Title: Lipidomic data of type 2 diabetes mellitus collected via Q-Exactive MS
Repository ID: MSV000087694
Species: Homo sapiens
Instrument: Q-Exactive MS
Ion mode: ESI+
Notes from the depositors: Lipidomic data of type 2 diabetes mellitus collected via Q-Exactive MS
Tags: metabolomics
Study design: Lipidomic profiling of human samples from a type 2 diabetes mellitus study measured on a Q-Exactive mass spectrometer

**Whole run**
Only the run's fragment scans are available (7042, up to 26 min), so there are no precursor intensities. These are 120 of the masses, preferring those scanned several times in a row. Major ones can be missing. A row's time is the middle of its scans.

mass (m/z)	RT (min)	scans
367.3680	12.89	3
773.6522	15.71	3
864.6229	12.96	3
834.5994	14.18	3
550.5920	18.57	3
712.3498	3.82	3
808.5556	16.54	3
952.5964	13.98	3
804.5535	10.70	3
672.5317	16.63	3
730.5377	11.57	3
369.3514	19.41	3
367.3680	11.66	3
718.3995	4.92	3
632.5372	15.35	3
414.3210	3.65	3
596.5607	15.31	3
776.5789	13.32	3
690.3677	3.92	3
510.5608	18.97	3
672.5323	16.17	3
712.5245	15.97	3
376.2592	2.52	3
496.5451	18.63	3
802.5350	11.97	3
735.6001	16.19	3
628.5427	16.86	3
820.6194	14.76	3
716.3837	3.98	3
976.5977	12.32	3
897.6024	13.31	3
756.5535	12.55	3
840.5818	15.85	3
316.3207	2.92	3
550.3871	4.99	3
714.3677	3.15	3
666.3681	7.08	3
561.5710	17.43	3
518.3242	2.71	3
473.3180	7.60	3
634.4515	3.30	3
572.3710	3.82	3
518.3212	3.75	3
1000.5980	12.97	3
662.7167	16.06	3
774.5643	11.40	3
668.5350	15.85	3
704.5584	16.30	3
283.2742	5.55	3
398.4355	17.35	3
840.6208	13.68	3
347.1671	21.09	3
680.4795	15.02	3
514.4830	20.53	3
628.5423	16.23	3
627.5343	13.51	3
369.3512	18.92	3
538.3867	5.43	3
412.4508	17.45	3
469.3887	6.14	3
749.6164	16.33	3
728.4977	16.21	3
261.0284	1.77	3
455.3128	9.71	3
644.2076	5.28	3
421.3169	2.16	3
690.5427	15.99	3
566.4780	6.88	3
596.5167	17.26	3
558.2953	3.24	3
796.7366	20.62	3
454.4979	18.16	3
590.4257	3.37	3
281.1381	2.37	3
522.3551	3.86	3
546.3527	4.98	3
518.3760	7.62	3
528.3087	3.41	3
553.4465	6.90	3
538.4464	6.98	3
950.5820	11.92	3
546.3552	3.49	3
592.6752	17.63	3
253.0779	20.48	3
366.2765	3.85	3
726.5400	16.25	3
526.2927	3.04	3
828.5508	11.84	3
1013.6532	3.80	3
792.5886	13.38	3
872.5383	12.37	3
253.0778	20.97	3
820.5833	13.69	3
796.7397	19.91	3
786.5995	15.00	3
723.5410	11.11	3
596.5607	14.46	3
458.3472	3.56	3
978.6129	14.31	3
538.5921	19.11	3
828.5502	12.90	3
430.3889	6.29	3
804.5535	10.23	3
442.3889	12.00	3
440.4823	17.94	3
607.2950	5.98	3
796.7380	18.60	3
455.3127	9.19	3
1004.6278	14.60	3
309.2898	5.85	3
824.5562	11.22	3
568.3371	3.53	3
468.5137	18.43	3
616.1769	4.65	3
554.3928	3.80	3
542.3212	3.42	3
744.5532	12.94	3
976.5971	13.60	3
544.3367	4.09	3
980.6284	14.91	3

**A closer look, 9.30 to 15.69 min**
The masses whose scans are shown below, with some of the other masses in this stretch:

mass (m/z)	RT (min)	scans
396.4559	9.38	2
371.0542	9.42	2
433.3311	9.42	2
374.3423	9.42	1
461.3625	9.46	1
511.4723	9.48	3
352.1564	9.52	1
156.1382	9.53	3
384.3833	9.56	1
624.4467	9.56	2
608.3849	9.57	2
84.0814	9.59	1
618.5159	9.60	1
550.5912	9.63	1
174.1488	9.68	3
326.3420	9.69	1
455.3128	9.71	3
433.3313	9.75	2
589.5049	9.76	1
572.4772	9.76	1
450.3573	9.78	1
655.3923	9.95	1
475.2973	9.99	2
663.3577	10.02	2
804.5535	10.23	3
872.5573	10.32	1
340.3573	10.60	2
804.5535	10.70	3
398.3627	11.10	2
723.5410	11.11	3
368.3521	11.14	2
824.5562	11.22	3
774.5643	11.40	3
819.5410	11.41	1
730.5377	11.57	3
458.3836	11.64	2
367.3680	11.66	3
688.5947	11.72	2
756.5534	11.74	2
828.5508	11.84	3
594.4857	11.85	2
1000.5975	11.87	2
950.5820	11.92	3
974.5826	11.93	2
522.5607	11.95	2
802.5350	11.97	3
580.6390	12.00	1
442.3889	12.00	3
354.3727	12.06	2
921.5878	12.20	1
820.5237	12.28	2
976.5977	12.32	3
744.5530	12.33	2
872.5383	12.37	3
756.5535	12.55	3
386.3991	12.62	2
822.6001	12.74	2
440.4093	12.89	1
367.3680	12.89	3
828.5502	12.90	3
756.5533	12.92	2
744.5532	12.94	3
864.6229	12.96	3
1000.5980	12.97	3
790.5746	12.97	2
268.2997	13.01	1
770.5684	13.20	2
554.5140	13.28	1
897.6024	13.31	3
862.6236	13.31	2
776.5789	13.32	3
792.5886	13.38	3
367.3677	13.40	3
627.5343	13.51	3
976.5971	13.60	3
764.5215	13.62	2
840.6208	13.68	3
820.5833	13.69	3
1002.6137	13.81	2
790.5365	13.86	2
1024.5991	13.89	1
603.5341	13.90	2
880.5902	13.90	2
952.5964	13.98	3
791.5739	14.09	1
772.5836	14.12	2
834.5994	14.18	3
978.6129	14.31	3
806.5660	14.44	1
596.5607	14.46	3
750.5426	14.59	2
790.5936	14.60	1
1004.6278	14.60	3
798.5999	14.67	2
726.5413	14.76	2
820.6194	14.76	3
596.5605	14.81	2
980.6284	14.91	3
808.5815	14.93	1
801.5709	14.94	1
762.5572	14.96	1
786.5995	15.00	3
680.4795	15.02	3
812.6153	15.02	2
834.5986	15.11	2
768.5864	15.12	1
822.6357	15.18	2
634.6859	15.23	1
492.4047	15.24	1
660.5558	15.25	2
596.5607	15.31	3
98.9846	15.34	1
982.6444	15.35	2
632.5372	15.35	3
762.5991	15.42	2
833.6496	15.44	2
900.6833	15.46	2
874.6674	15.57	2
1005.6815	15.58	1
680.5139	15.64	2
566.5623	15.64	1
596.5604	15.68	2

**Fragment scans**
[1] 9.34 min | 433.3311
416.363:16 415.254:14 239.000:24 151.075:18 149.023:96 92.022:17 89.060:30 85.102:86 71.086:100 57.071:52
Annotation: Ion C27H45O4+, likely [M+H]+ of C27H44O4; structure open. Estimated probability 0.73.
Assigned peaks: 57.071: C4H9+; 71.086: C5H11+; 85.102: C6H13+; 149.023: C8H5O3+; 151.075: C9H11O2+

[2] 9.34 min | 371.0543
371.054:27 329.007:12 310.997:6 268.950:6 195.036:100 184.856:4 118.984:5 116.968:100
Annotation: Likely metal adduct ion. Estimated probability 0.78.

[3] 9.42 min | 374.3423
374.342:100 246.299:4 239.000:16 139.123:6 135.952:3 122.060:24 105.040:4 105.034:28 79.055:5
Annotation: [M+H]+ of C25H43NO; probably N-octadecylbenzamide, CCCCCCCCCCCCCCCCCCNC(=O)c1ccccc1 or a near isomer. Estimated probability 0.72. Class: Benzene and substituted derivatives.
Assigned peaks: 79.055: C6H7+; 105.034: C7H5O+; 122.060: C7H8NO+; 374.342: C25H44NO+ precursor

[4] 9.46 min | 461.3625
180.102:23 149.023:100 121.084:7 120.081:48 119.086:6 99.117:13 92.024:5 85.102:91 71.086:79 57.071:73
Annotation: Ranked ion formulas (unconfirmed): C29H49O4+ 0.79. If C29H49O4+: peaks explained: 149.023 C8H5O3+, 119.086 C9H11+, 99.117 C7H15+, 85.102 C6H13+, 71.086 C5H11+, 57.071 C4H9+. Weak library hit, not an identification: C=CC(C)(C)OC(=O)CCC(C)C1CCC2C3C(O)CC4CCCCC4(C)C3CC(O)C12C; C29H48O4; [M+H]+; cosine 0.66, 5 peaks.

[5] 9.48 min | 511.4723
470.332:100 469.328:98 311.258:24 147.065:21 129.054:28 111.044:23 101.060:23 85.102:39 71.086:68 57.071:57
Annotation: Composition C32H63O4+; not identified further. Estimated probability 0.99.
Assigned peaks: 57.071: C4H9+; 71.086: C5H11+; 85.102: C6H13+; 101.060: C5H9O2+; 111.044: C6H7O2+; 129.054: C6H9O3+; 147.065: C6H11O4+

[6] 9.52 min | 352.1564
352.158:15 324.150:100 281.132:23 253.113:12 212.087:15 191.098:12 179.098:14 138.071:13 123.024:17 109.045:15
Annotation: No confident formula. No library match.

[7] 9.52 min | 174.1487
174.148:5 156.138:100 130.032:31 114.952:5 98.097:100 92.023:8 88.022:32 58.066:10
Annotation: Composition C9H20NO2+; not identified further. Estimated probability 1.00.
Assigned peaks: 58.066: C3H8N+; 98.097: C6H12N+ (C3H8O2 lost); 156.138: C9H18NO+ (H2O lost); 174.148: C9H20NO2+ precursor

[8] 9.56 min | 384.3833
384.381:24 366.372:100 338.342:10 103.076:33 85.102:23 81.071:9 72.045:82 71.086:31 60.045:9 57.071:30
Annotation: Ion C24H50NO2+, likely [M+H]+ of C24H49NO2; structure open. Estimated probability 0.78.
Assigned peaks: 57.071: C4H9+; 60.045: C2H6NO+; 71.086: C5H11+; 72.045: C3H6NO+; 81.071: C6H9+; 85.102: C6H13+; 103.076: C5H11O2+; 338.342: C22H44NO+ (C2H6O lost); 384.381: C24H50NO2+ precursor

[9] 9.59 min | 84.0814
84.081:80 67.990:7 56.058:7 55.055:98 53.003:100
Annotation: Tentative composition C5H10N+.

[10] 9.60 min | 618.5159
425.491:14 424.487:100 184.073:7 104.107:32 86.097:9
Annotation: By mass alone: 104.107 C5H14NO+, 86.097 C5H12N+. Commonly read as 104.107 (choline), though other structures fit. No confident formula. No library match.

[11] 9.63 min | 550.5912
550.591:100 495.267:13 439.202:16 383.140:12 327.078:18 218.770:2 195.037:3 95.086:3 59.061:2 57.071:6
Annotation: By mass alone: 95.086 C7H11+, 59.061 C2H7N2+. No confident formula. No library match.

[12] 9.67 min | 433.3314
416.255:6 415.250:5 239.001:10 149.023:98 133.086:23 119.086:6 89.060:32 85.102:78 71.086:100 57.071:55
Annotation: Ion C27H45O4+, likely [M+H]+ of C27H44O4; structure open. Estimated probability 0.89.
Candidates for C27H44O4 [M+H]+, with the chance of each: CC(C)CCCCCCCOC(=O)c1ccccc1C(=O)OCCCCCCC(C)C 0.14; 2-O-decyl 1-O-nonyl benzene-1,2-dicarboxylate, CCCCCCCCCCOC(=O)c1ccccc1C(=O)OCCCCCCCCC 0.09; other 0.77
Assigned peaks: 57.071: C4H9+; 71.086: C5H11+; 85.102: C6H13+; 119.086: C9H11+; 149.023: C8H5O3+

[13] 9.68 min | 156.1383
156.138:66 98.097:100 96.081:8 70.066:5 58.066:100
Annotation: Tentatively Triacetonamine, CC1(C)CC(=O)CC(C)(C)N1 (C9H17NO, [M+H]+). Estimated probability 0.66.
Candidates for C9H17NO [M+H]+, with the chance of each: Triacetonamine, CC1(C)CC(=O)CC(C)(C)N1 0.66; other 0.34
Assigned peaks: 58.066: C3H8N+ (C6H10O lost); 70.066: C4H8N+ (C5H10O lost); 96.081: C6H10N+ (C3H8O lost); 98.097: C6H12N+ (C3H6O lost); 156.138: C9H18NO+ precursor

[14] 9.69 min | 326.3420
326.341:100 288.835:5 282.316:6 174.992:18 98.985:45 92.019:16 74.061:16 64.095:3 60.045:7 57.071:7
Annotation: Tentative composition C21H44NO+. A better scan would help confirm this.

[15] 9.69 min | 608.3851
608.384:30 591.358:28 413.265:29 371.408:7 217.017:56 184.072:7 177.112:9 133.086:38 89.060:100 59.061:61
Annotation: [M+NH4]+ of C26H54O14; probably HO-PEG13-OH, OCCOCCOCCOCCOCCOCCOCCOCCOCCOCCOCCOCCOCCO or a near isomer. Estimated probability 0.83.
Candidates for C26H54O14 [M+NH4]+, with the chance of each: HO-PEG13-OH, OCCOCCOCCOCCOCCOCCOCCOCCOCCOCCOCCOCCOCCO 0.45; other 0.55
Assigned peaks: 89.060: C4H9O2+; 133.086: C6H13O3+; 177.112: C8H17O4+; 591.358: C26H55O14+ (NH3 lost); 608.384: C26H58NO14+ precursor

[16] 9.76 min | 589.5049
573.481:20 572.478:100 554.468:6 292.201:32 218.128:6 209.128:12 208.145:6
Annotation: Ion C35H65N4O3+, likely [M+NH4]+ of C35H61N3O3; structure open. Estimated probability 0.78. Class: Benzene and substituted derivatives.
Candidates for C35H61N3O3 [M+NH4]+, with the chance of each: CCCCCCCCCCCCCCCCCCC(=O)Nc1cc(NC(=O)C(C)(C)C)cc(NC(=O)C(C)(C)C)c1 (in silico) 0.11; other 0.89
Assigned peaks: 208.145: C11H18N3O+; 209.128: C11H17N2O2+; 218.128: C12H16N3O+; 554.468: C35H60N3O2+ (H2O + NH3 lost); 572.478: C35H62N3O3+ (NH3 lost)

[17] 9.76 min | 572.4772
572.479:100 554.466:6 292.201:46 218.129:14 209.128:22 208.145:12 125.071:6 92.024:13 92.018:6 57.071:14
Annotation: Comes out with scan 16, and together they fit one molecule, C35H61N3O3, as [M+NH4]+ there and [M+H]+ here. The ion is then C35H62N3O3+.
Assigned peaks: 57.071: C4H9+; 92.024: C4H2N3+; 125.071: C6H9N2O+; 208.145: C11H18N3O+; 209.128: C11H17N2O2+; 218.129: C12H16N3O+; 572.479: C35H62N3O3+ precursor

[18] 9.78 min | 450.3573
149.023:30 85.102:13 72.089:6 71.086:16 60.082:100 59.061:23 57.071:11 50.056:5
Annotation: Tentative composition C27H48NO4+. This ion alone may not settle the call. Estimated probability 0.75.
Assigned peaks: 57.071: C4H9+; 71.086: C5H11+; 85.102: C6H13+; 149.023: C8H5O3+

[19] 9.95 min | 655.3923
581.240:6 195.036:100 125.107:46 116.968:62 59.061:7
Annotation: By mass alone: 125.107 C7H13N2+, 59.061 C2H7N2+. No confident formula. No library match.

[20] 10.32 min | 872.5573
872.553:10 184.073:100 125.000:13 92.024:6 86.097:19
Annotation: By mass alone: 92.024 C4H2N3+, 86.097 C5H12N+. No confident formula. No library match.

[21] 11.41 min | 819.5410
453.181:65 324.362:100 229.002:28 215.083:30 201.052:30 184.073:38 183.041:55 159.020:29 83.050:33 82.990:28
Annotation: By mass alone: 83.050 C5H7O+. No confident formula. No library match.

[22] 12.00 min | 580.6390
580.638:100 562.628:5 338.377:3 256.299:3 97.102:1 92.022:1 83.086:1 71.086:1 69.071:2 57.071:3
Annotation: Composition C39H82NO+; not identified further.

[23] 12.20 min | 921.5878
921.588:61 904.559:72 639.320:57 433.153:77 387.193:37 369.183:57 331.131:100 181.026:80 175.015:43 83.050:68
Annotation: By mass alone: 83.050 C5H7O+. No confident formula. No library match.

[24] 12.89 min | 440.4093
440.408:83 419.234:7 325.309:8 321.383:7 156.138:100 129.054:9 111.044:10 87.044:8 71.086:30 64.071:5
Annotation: Ion C27H54NO3+, likely [M+H]+ of C27H53NO3; structure open. Estimated probability 0.89.
Assigned peaks: 71.086: C5H11+; 87.044: C4H7O2+; 111.044: C6H7O2+; 129.054: C6H9O3+; 156.138: C9H18NO+; 440.408: C27H54NO3+ precursor

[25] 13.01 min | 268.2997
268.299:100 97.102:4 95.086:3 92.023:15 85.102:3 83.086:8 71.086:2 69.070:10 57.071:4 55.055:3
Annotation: Composition C18H38N+; not identified further. Estimated probability 1.00.
Assigned peaks: 55.055: C4H7+; 57.071: C4H9+; 69.070: C5H9+; 71.086: C5H11+; 83.086: C6H11+; 85.102: C6H13+; 95.086: C7H11+; 97.102: C7H13+; 268.299: C18H38N+ precursor

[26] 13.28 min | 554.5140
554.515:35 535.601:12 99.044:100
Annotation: By mass alone: 99.044 C5H7O2+. Ranked ion formulas (unconfirmed): C34H68NO4+ 0.84. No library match.

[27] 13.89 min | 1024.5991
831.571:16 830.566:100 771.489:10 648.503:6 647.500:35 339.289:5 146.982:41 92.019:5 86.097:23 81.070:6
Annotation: By mass alone: 86.097 C5H12N+, 81.070 C6H9+. Commonly read as 86.097 (leucine or isoleucine immonium), though other structures fit. No confident formula. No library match.

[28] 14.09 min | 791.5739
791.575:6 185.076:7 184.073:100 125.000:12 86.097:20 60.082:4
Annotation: Tentatively the lipid PC O-38:7 (C46H80NO7P, [M+H]+). The selected precursor is its M+1 isotope peak. Estimated probability 0.67.

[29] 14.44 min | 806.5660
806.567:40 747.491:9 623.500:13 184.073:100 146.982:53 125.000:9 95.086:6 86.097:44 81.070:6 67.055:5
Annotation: Tentative composition C44H82NNaO8P+. Estimated probability 0.60.
Assigned peaks: 67.055: C5H7+; 81.070: C6H9+; 86.097: C5H12N+; 95.086: C7H11+; 146.982: C2H5NaO4P+; 806.567: C44H82NNaO8P+ precursor

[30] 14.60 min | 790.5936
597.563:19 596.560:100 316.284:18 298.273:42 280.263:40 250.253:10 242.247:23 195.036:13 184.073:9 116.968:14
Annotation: No confident formula. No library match.

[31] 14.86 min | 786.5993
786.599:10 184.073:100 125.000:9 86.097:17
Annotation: Level 3: PC 36:2 | C44H84NO8P | [M+H]+. Only the total of carbons and double bonds is known.
Assigned peaks: 86.097: C5H12N+; 125.000: C2H6O4P+; 184.073: C5H15NO4P+; 786.599: C44H85NO8P+ precursor

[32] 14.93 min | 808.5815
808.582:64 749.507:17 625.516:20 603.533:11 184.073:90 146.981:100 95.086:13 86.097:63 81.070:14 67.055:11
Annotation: Comes out with scan 31, and the two masses fit one molecule, C44H84NO8P, as [M+H]+ there and [M+Na]+ here. That would make the ion C44H84NNaO8P+.
Assigned peaks: 67.055: C5H7+; 81.070: C6H9+; 86.097: C5H12N+; 95.086: C7H11+; 146.981: C2H5NaO4P+; 603.533: C37H72NaO4+; 808.582: C44H84NNaO8P+ precursor

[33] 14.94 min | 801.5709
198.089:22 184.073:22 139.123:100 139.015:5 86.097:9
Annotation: By mass alone: 139.123 C8H15N2+, 86.097 C5H12N+. No confident formula. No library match.

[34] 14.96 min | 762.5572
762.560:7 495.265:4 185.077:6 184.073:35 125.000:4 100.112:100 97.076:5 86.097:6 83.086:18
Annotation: By mass alone: 100.112 C6H14N+, 97.076 C5H9N2+, 86.097 C5H12N+, 83.086 C6H11+. No confident formula. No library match.

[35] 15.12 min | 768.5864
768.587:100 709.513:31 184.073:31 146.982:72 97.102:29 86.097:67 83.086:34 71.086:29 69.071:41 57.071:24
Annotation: Tentative composition C42H84NNaO7P+. Estimated probability 0.85. Class: Glycerophospholipids.
Assigned peaks: 57.071: C4H9+; 69.071: C5H9+; 71.086: C5H11+; 83.086: C6H11+; 86.097: C5H12N+; 97.102: C7H13+; 146.982: C2H5NaO4P+; 768.587: C42H84NNaO7P+ precursor

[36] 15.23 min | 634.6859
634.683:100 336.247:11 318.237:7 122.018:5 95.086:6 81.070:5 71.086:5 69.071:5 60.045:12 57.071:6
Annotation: By mass alone: 95.086 C7H11+, 81.070 C6H9+, 71.086 C5H11+, 69.071 C5H9+. No confident formula. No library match.

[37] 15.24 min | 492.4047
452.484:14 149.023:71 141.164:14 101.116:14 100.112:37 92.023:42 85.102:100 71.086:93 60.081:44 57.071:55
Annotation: Tentative composition C30H54NO4+. The call may need more than this one scan. Estimated probability 0.65.
Assigned peaks: 57.071: C4H9+; 71.086: C5H11+; 85.102: C6H13+; 141.164: C10H21+; 149.023: C8H5O3+

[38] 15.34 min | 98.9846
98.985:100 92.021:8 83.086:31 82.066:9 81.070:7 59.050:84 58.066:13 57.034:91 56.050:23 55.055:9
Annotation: No confident formula. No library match.

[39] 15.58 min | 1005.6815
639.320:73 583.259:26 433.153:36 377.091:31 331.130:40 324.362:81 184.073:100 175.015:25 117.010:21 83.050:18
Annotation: By mass alone: 83.050 C5H7O+. No confident formula. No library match.

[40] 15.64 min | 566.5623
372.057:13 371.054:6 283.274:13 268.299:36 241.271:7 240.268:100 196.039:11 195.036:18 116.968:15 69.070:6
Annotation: By mass alone: 69.070 C5H9+. No confident formula. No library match.

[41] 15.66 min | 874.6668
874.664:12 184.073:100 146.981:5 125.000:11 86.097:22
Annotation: Ion C52H93NO7P+, likely [M+H]+ of C52H92NO7P; structure open. A better scan would help confirm this. Estimated probability 0.90.
Assigned peaks: 86.097: C5H12N+; 125.000: C2H6O4P+; 184.073: C5H15NO4P+; 874.664: C52H93NO7P+ precursor

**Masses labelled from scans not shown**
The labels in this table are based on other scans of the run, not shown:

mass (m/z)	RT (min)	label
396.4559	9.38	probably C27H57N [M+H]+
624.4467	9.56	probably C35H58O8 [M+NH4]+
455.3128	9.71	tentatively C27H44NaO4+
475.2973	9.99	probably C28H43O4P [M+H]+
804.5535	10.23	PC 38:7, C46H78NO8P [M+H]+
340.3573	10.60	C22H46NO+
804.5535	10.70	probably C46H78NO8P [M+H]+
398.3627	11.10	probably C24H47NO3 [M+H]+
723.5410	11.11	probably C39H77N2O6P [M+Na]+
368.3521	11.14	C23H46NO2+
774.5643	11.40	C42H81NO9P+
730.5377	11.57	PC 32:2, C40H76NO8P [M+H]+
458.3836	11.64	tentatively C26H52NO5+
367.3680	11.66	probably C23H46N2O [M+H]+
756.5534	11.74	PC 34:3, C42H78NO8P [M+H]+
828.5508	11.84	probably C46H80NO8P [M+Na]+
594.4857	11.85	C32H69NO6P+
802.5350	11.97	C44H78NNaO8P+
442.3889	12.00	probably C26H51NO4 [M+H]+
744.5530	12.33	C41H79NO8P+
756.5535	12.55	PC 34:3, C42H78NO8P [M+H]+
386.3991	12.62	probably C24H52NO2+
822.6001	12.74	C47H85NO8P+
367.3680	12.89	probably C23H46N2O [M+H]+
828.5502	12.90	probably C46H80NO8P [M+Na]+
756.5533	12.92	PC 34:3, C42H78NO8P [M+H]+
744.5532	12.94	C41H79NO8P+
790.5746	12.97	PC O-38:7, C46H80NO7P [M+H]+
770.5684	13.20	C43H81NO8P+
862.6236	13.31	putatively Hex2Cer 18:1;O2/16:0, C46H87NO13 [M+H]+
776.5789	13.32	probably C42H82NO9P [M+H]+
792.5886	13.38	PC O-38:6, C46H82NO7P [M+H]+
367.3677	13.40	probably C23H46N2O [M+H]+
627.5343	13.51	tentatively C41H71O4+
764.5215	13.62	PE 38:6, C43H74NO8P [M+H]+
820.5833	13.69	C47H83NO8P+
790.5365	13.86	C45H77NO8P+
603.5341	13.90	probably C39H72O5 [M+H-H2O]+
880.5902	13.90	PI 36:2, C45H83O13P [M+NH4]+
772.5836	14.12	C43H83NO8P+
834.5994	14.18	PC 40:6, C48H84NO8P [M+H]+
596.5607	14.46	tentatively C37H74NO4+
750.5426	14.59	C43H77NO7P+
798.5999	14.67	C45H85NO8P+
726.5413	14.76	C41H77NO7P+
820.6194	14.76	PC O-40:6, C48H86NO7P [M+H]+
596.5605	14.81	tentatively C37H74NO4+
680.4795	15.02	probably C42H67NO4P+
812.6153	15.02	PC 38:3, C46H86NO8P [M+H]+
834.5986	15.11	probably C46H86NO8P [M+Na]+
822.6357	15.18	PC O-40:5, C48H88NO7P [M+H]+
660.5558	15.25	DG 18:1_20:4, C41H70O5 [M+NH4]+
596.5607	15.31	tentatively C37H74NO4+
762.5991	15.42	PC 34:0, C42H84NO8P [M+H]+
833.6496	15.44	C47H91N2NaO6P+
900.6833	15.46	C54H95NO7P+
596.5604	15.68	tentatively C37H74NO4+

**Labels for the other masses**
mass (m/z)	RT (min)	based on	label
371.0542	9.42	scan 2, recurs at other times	probably a metal adduct ion (perhaps background, or a peak's tail)
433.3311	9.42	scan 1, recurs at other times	probably C27H44O4 [M+H]+ (perhaps background, or a peak's tail)
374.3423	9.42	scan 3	likely N-octadecylbenzamide or an isomer, C25H43NO [M+H]+
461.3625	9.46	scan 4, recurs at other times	unassigned (perhaps background, or a peak's tail)
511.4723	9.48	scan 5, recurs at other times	C32H63O4+ (perhaps background, or a peak's tail)
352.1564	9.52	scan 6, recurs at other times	unassigned (perhaps background, or a peak's tail)
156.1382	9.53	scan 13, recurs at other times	tentatively Triacetonamine, C9H17NO [M+H]+, usually a lab contaminant (perhaps background, or a peak's tail)
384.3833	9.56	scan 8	probably C24H49NO2 [M+H]+
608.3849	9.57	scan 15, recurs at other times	likely HO-PEG13-OH or an isomer, C26H54O14 [M+NH4]+, usually a lab contaminant (perhaps background, or a peak's tail)
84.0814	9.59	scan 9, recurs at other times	tentatively C5H10N+ (perhaps background, or a peak's tail)
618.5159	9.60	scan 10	unassigned
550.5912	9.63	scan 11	unassigned
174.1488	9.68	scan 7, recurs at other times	C9H20NO2+ (perhaps background, or a peak's tail)
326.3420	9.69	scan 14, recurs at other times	tentatively C21H44NO+ (perhaps background, or a peak's tail)
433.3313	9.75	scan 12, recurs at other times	probably C27H44O4 [M+H]+ (perhaps background, or a peak's tail)
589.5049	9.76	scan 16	probably C35H61N3O3 [M+NH4]+
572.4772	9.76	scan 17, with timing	probably [M+H]+ of the molecule that gives 589.5049 (C35H61N3O3)
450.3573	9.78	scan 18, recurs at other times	tentatively C27H48NO4+ (perhaps background, or a peak's tail)
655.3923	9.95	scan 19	unassigned
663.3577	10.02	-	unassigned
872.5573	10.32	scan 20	unassigned
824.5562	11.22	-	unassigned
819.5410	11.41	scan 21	unassigned
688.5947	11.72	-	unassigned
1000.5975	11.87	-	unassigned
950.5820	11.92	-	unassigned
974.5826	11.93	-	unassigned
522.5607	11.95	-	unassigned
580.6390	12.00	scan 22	probably C39H82NO+
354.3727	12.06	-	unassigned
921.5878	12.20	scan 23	unassigned
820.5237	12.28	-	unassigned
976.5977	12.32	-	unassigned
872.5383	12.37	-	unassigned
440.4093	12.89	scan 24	probably C27H53NO3 [M+H]+
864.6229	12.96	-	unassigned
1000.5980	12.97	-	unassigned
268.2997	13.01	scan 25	C18H38N+
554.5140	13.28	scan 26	unassigned
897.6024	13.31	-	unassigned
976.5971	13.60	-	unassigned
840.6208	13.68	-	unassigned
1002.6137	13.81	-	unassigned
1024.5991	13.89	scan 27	unassigned
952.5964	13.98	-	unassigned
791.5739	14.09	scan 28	perhaps an isotope peak of C46H81NO7P+
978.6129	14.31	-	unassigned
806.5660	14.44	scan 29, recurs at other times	tentatively C44H82NNaO8P+ (perhaps background, or a peak's tail)
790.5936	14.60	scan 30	unassigned
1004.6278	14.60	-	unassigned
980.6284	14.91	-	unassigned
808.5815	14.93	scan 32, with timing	probably [M+Na]+ of the molecule that gives 786.5995 (PC 36:2)
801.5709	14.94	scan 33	unassigned
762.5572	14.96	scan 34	unassigned
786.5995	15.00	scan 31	PC 36:2, C44H84NO8P [M+H]+
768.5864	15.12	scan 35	tentatively C42H84NNaO7P+
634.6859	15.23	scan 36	unassigned
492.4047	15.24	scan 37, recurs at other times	tentatively C30H54NO4+ (perhaps background, or a peak's tail)
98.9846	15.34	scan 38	unassigned
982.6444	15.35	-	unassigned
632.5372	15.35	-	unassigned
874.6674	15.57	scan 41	probably C52H92NO7P [M+H]+
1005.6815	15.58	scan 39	unassigned
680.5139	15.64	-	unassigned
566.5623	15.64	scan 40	unassigned

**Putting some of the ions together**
- At 9.76 min, 2 masses probably come from one molecule, C35H61N3O3: 589.5049 [M+NH4]+ and 572.4772 [M+H]+.
- At 15.00 min, 2 masses probably come from one molecule, PC 36:2 (C44H84NO8P): 786.5995 [M+H]+ and 808.5815 [M+Na]+.